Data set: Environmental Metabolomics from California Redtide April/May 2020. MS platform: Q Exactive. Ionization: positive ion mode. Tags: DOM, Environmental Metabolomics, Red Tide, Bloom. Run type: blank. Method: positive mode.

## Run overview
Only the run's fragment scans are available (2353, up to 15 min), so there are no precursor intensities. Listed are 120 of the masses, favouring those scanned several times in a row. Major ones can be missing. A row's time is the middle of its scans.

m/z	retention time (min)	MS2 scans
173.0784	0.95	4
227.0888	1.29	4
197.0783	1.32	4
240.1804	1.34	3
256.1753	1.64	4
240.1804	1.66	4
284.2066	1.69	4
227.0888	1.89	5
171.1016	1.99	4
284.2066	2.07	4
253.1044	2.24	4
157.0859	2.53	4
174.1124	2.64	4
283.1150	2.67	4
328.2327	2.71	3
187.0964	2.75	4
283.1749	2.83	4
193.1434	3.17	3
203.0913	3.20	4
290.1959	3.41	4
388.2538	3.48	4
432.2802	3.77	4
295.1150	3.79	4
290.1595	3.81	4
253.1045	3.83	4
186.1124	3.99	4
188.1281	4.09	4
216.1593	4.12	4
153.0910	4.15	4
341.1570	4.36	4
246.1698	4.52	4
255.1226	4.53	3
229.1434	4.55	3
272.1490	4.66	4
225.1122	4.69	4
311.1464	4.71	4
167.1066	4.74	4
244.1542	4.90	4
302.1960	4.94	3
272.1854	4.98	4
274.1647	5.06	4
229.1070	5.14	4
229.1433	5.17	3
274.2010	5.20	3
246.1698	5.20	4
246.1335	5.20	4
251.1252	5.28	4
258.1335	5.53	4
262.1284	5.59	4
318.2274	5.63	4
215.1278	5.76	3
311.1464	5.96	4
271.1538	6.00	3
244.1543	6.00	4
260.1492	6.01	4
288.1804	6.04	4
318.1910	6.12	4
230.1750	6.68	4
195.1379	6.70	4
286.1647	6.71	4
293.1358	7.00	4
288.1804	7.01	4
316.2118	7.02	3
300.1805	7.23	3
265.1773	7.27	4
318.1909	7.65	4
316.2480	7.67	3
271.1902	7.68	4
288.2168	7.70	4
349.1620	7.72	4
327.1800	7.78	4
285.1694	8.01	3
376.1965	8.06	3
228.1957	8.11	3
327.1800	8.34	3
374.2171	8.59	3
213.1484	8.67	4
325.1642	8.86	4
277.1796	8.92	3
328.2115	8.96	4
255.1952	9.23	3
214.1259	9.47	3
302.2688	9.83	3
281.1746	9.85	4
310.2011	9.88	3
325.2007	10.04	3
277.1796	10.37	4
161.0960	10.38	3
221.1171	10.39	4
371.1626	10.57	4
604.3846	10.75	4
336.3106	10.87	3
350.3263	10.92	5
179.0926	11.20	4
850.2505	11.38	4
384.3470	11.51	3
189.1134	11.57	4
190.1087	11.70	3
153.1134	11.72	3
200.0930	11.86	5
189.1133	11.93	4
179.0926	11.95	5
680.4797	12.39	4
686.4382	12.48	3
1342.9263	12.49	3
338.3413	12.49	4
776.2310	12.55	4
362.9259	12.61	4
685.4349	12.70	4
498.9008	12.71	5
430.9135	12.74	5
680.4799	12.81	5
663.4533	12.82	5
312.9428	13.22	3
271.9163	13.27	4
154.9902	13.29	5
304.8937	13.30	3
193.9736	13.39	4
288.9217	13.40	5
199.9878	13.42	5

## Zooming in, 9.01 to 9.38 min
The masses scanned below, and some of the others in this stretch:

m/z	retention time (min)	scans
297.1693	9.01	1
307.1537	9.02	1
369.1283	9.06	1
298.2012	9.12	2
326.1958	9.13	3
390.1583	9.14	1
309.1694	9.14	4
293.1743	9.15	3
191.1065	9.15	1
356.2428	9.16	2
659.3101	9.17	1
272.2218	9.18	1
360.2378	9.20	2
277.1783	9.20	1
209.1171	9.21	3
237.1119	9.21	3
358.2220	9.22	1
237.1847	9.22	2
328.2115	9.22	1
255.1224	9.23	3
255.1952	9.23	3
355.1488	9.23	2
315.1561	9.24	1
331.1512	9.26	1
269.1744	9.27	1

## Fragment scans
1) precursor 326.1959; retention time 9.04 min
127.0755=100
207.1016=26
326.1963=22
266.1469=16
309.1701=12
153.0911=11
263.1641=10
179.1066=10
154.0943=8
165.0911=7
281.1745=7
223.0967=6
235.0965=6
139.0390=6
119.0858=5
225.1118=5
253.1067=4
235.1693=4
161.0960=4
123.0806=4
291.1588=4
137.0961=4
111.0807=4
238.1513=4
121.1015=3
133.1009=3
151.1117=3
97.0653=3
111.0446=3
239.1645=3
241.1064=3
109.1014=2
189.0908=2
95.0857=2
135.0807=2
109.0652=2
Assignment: C17H28NO5+; most likely C17H24O5 as [M+NH4]+. No structure assigned.
Assigned peaks: 119.0858 C9H11+; 127.0755 C7H11O2+; 139.0390 C7H7O3+; 153.0911 C9H13O2+; 161.0960 C11H13O+; 165.0911 C10H13O2+; 179.1066 C11H15O2+; 207.1016 C12H15O3+; 223.0967 C12H15O4+; 235.1693 C15H23O2+; 263.1641 C16H23O3+; 309.1701 C17H25O5+; 326.1963 precursor

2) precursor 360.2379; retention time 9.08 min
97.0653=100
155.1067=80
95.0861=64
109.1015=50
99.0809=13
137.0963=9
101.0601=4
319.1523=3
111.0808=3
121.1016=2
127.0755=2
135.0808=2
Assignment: C18H34NO6+; most likely C18H30O6 as [M+NH4]+. No structure assigned.
Assigned peaks: 95.0861 C7H11+; 97.0653 C6H9O+; 99.0809 C6H11O+; 109.1015 C8H13+; 155.1067 C9H15O2+

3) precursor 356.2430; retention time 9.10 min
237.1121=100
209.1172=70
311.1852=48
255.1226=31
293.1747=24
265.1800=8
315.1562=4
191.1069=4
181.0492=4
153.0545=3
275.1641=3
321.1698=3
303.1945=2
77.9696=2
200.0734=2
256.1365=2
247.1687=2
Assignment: C19H34NO5+; most likely C19H30O5 as [M+NH4]+. No structure assigned.
Assigned peaks: 209.1172 C12H17O3+; 255.1226 C13H19O5+; 265.1800 C16H25O3+; 293.1747 C17H25O4+; 311.1852 C17H27O5+

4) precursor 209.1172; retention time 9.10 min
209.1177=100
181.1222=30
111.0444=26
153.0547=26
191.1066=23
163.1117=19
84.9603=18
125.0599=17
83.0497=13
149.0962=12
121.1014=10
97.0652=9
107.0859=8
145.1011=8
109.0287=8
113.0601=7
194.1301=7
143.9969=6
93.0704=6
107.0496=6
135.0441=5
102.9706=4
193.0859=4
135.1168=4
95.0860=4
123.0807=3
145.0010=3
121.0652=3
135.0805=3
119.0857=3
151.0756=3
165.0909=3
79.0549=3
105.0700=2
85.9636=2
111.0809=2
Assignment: The ion is C12H17O3+.
Assigned peaks: 79.0549 C6H7+; 83.0497 C5H7O+; 93.0704 C7H9+; 95.0860 C7H11+; 97.0652 C6H9O+; 105.0700 C8H9+; 107.0496 C7H7O+; 107.0859 C8H11+; 109.0287 C6H5O2+; 111.0444 C6H7O2+; 111.0809 C7H11O+; 113.0601 C6H9O2+; 119.0857 C9H11+; 121.0652 C8H9O+; 125.0599 C7H9O2+; 135.0441 C8H7O2+; 135.0805 C9H11O+; 135.1168 C10H15+; 145.1011 C11H13+; 149.0962 C10H13O+; 151.0756 C9H11O2+; 153.0547 C8H9O3+; 163.1117 C11H15O+; 165.0909 C10H13O2+; 181.1222 C11H17O2+; 191.1066 C12H15O2+; 193.0859 C11H13O3+; 209.1177 precursor

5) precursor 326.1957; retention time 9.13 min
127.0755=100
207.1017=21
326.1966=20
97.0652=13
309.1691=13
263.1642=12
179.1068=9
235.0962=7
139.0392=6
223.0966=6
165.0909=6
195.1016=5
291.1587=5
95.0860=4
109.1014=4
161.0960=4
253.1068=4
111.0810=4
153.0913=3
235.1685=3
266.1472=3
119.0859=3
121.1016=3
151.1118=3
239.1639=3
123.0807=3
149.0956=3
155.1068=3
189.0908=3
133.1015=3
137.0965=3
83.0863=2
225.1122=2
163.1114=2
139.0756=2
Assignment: C17H28NO5+; most likely C17H24O5 as [M+NH4]+. No structure assigned.
Assigned peaks: 95.0860 C7H11+; 97.0652 C6H9O+; 127.0755 C7H11O2+; 139.0392 C7H7O3+; 165.0909 C10H13O2+; 179.1068 C11H15O2+; 195.1016 C11H15O3+; 207.1017 C12H15O3+; 223.0966 C12H15O4+; 263.1642 C16H23O3+; 326.1966 precursor

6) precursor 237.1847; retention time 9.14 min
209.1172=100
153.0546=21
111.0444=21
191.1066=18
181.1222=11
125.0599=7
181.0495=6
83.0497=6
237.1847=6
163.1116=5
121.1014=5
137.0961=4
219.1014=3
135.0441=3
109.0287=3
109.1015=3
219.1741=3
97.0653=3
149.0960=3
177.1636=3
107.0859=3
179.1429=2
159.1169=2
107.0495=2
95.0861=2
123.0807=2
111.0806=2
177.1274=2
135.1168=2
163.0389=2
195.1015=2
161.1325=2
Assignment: C15H25O2+; most likely C15H24O2 as [M+H]+. No structure assigned. Much of the strong signal is not assigned to this ion.

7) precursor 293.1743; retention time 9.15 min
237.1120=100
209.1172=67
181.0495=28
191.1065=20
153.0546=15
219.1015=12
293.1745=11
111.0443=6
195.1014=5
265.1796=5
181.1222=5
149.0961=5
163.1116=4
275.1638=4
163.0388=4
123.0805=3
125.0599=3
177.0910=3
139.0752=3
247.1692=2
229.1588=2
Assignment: C17H25O4+; most likely C17H24O4 as [M+H]+. No structure assigned.
Assigned peaks: 111.0443 C6H7O2+; 149.0961 C10H13O+; 153.0546 C8H9O3+; 163.1116 C11H15O+; 181.0495 C9H9O4+; 181.1222 C11H17O2+; 191.1065 C12H15O2+; 195.1014 C11H15O3+; 209.1172 C12H17O3+; 219.1015 C13H15O3+; 237.1120 C13H17O4+; 293.1745 precursor

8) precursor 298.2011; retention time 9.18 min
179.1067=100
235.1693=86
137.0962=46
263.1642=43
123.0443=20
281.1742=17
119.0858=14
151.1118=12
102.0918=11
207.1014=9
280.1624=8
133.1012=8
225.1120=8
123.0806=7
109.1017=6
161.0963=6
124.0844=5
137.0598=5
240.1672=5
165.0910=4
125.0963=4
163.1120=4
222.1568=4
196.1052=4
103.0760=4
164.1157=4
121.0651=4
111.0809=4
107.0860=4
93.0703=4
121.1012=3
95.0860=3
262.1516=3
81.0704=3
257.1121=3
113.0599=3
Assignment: The ion is C16H28NO4+.
Assigned peaks: 109.1017 C8H13+; 119.0858 C9H11+; 123.0443 C7H7O2+; 125.0963 C8H13O+; 133.1012 C10H13+; 137.0598 C8H9O2+; 151.1118 C10H15O+; 161.0963 C11H13O+; 163.1120 C11H15O+; 165.0910 C10H13O2+; 179.1067 C11H15O2+; 225.1120 C12H17O4+; 235.1693 C15H23O2+; 263.1642 C16H23O3+

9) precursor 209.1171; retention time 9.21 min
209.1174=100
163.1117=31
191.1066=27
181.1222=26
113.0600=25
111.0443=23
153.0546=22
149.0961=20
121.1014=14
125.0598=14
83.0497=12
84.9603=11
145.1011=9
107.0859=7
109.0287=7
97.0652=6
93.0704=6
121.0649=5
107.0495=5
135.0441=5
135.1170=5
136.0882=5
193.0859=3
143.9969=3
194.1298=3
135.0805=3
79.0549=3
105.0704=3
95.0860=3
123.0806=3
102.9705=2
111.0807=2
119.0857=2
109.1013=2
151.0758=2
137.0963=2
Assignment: The ion is C12H17O3+.
Assigned peaks: 79.0549 C6H7+; 83.0497 C5H7O+; 93.0704 C7H9+; 95.0860 C7H11+; 97.0652 C6H9O+; 105.0704 C8H9+; 107.0495 C7H7O+; 107.0859 C8H11+; 109.0287 C6H5O2+; 109.1013 C8H13+; 111.0443 C6H7O2+; 111.0807 C7H11O+; 113.0600 C6H9O2+; 119.0857 C9H11+; 121.0649 C8H9O+; 125.0598 C7H9O2+; 135.0441 C8H7O2+; 135.0805 C9H11O+; 135.1170 C10H15+; 136.0882 C9H12O+•; 145.1011 C11H13+; 149.0961 C10H13O+; 151.0758 C9H11O2+; 153.0546 C8H9O3+; 163.1117 C11H15O+; 181.1222 C11H17O2+; 191.1066 C12H15O2+; 193.0859 C11H13O3+; 209.1174 precursor

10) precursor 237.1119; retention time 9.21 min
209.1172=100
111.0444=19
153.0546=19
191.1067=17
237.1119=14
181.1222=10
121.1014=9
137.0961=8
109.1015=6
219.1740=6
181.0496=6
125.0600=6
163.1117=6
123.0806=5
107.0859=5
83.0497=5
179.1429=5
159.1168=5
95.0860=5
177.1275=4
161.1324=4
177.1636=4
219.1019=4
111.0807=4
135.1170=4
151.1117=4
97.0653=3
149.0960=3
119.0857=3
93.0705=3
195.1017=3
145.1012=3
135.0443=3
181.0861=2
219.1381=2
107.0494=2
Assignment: The ion is C13H17O4+.
Assigned peaks: 83.0497 C5H7O+; 95.0860 C7H11+; 107.0859 C8H11+; 109.1015 C8H13+; 111.0444 C6H7O2+; 111.0807 C7H11O+; 125.0600 C7H9O2+; 153.0546 C8H9O3+; 159.1168 C12H15+; 163.1117 C11H15O+; 181.0496 C9H9O4+; 181.1222 C11H17O2+; 191.1067 C12H15O2+; 209.1172 C12H17O3+; 219.1019 C13H15O3+; 237.1119 precursor

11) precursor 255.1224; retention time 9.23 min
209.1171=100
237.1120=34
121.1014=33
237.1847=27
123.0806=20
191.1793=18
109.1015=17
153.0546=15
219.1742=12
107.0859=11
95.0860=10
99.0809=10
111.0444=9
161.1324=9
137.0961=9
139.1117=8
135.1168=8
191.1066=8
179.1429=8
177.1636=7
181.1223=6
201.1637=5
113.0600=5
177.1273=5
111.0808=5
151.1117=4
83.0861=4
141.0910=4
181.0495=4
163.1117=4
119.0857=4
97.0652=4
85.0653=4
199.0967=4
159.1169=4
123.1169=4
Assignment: The ion is C13H19O5+.
Assigned peaks: 83.0861 C6H11+; 95.0860 C7H11+; 99.0809 C6H11O+; 107.0859 C8H11+; 109.1015 C8H13+; 111.0444 C6H7O2+; 111.0808 C7H11O+; 113.0600 C6H9O2+; 135.1168 C10H15+; 139.1117 C9H15O+; 141.0910 C8H13O2+; 151.1117 C10H15O+; 153.0546 C8H9O3+; 177.1273 C12H17O+; 181.0495 C9H9O4+; 181.1223 C11H17O2+; 191.1066 C12H15O2+; 209.1171 C12H17O3+; 237.1120 C13H17O4+

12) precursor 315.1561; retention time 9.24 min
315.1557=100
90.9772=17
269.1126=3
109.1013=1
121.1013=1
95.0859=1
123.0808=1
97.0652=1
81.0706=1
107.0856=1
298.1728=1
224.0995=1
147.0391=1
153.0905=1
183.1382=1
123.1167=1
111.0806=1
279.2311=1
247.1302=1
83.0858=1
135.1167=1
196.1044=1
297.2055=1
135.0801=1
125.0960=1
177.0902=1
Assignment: By mass alone: 109.1013 C8H13+, 107.0856 C8H11+, 97.0652 C6H9O+, 95.0859 C7H11+, 81.0706 C6H9+. No confident formula. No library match.

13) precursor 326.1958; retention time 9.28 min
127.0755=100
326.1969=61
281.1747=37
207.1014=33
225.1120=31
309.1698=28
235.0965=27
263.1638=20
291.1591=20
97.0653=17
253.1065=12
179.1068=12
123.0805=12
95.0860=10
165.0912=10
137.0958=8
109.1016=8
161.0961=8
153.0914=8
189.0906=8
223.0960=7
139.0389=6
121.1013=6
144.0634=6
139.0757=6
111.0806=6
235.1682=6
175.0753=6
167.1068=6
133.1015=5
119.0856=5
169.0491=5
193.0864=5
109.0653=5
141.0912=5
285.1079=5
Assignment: C17H28NO5+; most likely C17H24O5 as [M+NH4]+. No structure assigned.
Assigned peaks: 95.0860 C7H11+; 97.0653 C6H9O+; 109.0653 C7H9O+; 109.1016 C8H13+; 111.0806 C7H11O+; 119.0856 C9H11+; 127.0755 C7H11O2+; 133.1015 C10H13+; 139.0389 C7H7O3+; 139.0757 C8H11O2+; 141.0912 C8H13O2+; 153.0914 C9H13O2+; 161.0961 C11H13O+; 165.0912 C10H13O2+; 167.1068 C10H15O2+; 175.0753 C11H11O2+; 179.1068 C11H15O2+; 193.0864 C11H13O3+; 207.1014 C12H15O3+; 225.1120 C12H17O4+; 281.1747 C16H25O4+; 291.1591 C17H23O4+; 309.1698 C17H25O5+; 326.1969 precursor

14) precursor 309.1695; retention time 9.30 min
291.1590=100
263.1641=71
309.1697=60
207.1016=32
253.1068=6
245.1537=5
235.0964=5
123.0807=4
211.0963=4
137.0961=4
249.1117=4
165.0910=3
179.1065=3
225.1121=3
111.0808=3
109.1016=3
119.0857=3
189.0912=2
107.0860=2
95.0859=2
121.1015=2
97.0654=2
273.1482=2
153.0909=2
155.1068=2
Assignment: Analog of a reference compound (CC(C(=O)O)=C1CCC2(C)CCC(O)C(C)C2C1=O); mass difference +42.0106, +C2H2O. Likely C17H24O5, observed as [M+H]+. Treat the relationship as a lead only.
Assigned peaks: 95.0859 C7H11+; 97.0654 C6H9O+; 107.0860 C8H11+; 109.1016 C8H13+; 111.0808 C7H11O+; 119.0857 C9H11+; 153.0909 C9H13O2+; 165.0910 C10H13O2+; 179.1065 C11H15O2+; 189.0912 C12H13O2+; 245.1537 C16H21O2+; 263.1641 C16H23O3+; 291.1590 C17H23O4+; 309.1697 precursor

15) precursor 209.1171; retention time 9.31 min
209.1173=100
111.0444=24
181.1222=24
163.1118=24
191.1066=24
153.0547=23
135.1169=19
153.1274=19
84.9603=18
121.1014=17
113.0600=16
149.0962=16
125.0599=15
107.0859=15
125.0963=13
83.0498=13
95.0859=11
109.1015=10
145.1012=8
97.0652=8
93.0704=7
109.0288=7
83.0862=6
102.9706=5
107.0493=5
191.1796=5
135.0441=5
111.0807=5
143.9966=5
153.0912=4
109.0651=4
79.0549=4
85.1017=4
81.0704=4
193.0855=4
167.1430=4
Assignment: The ion is C12H17O3+.
Assigned peaks: 79.0549 C6H7+; 81.0704 C6H9+; 83.0498 C5H7O+; 83.0862 C6H11+; 85.1017 C6H13+; 93.0704 C7H9+; 95.0859 C7H11+; 97.0652 C6H9O+; 107.0493 C7H7O+; 107.0859 C8H11+; 109.0288 C6H5O2+; 109.0651 C7H9O+; 109.1015 C8H13+; 111.0444 C6H7O2+; 111.0807 C7H11O+; 113.0600 C6H9O2+; 125.0599 C7H9O2+; 125.0963 C8H13O+; 135.0441 C8H7O2+; 135.1169 C10H15+; 145.1012 C11H13+; 149.0962 C10H13O+; 153.0547 C8H9O3+; 153.0912 C9H13O2+; 153.1274 C10H17O+; 163.1118 C11H15O+; 181.1222 C11H17O2+; 191.1066 C12H15O2+; 209.1173 precursor

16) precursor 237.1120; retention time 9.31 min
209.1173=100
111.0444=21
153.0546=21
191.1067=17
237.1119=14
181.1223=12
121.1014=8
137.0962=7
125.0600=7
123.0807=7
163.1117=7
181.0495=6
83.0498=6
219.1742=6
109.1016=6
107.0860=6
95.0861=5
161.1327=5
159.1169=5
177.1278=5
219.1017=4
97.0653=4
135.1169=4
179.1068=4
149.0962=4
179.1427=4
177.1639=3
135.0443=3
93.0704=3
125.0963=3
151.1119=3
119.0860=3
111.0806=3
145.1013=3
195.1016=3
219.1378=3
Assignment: The ion is C13H17O4+.
Assigned peaks: 83.0498 C5H7O+; 95.0861 C7H11+; 97.0653 C6H9O+; 107.0860 C8H11+; 109.1016 C8H13+; 111.0444 C6H7O2+; 125.0600 C7H9O2+; 135.1169 C10H15+; 149.0962 C10H13O+; 153.0546 C8H9O3+; 159.1169 C12H15+; 163.1117 C11H15O+; 179.1068 C11H15O2+; 181.0495 C9H9O4+; 181.1223 C11H17O2+; 191.1067 C12H15O2+; 209.1173 C12H17O3+; 219.1017 C13H15O3+; 237.1119 precursor

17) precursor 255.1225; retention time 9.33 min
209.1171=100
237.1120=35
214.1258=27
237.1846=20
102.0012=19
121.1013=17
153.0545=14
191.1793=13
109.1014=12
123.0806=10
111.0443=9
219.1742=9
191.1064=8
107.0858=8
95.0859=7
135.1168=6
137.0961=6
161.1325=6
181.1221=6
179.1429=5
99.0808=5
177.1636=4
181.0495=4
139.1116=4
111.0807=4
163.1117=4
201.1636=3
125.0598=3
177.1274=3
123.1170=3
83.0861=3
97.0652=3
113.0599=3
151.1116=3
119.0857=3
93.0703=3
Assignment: C13H19O5+; most likely C13H18O5 as [M+H]+. No structure assigned.
Assigned peaks: 95.0859 C7H11+; 99.0808 C6H11O+; 107.0858 C8H11+; 109.1014 C8H13+; 111.0443 C6H7O2+; 135.1168 C10H15+; 153.0545 C8H9O3+; 181.0495 C9H9O4+; 181.1221 C11H17O2+; 191.1064 C12H15O2+; 209.1171 C12H17O3+; 237.1120 C13H17O4+

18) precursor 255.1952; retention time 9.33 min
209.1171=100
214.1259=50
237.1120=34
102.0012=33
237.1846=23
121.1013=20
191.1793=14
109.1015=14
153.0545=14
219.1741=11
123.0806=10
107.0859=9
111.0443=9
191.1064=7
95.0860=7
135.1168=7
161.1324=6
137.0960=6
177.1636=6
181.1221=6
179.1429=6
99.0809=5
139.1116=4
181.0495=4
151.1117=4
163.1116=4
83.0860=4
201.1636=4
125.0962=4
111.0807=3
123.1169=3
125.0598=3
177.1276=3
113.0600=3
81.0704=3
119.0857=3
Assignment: The ion is C15H27O3+. Much of the strong signal is not assigned to this ion.

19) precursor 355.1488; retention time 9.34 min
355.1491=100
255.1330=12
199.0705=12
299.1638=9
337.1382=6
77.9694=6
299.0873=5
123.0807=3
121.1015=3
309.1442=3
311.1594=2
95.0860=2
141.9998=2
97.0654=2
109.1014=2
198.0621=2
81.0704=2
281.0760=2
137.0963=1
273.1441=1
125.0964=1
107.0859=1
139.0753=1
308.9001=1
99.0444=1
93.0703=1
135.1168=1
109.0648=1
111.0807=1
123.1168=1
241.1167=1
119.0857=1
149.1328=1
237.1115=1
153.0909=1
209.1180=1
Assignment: Losses from the precursor: CO2 to 311.1594, CH2O2 to 309.1442, C4H8 to 299.0873. By mass alone: 149.1328 C11H17+, 135.1168 C10H15+, 125.0964 C8H13O+, 123.1168 C9H15+, 119.0857 C9H11+, 111.0807 C7H11O+, 109.1014 C8H13+, 109.0648 C7H9O+, 107.0859 C8H11+, 99.0444 C5H7O2+, 97.0654 C6H9O+, 95.0860 C7H11+, 93.0703 C7H9+, 81.0704 C6H9+. No confident formula. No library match.

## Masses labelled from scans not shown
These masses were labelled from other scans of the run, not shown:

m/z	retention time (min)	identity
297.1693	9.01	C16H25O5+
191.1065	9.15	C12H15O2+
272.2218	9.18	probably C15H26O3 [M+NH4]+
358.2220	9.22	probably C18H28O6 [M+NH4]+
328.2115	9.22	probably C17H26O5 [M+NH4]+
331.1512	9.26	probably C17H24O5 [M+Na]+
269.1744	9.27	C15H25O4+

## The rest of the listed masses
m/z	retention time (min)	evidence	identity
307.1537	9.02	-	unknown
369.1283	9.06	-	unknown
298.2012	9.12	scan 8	C16H28NO4+
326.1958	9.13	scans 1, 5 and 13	probably C17H24O5 [M+NH4]+
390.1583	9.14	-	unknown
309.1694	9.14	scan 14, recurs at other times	probably C17H24O5 [M+H]+ (perhaps background, or a peak's tail)
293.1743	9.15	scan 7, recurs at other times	probably C17H24O4 [M+H]+ (perhaps background, or a peak's tail)
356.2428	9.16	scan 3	probably C19H30O5 [M+NH4]+
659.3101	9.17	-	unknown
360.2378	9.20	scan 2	probably C18H30O6 [M+NH4]+
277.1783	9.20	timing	probably [M+Na]+ of the molecule that gives 272.2218 (C15H26O3)
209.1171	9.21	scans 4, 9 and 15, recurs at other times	C12H17O3+ (perhaps background, or a peak's tail)
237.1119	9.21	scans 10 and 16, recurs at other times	C13H17O4+ (perhaps background, or a peak's tail)
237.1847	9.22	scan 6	probably C15H24O2 [M+H]+ (the spectrum may be mixed)
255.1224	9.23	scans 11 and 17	probably C13H18O5 [M+H]+
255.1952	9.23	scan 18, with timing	probably [M+H]+ of the molecule that gives 272.2218 (C15H26O3)
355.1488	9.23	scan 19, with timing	probably [M+2Na-H]+ of the molecule that gives 328.2115 (C17H26O5)
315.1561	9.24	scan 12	unknown

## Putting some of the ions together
- At 9.18 min, 3 masses probably come from one molecule, C15H26O3: 272.2218 [M+NH4]+, 255.1952 [M+H]+ and 277.1783 [M+Na]+.
- At 9.22 min, 2 masses probably come from one molecule, C17H26O5: 328.2115 [M+NH4]+ and 355.1488 [M+2Na-H]+.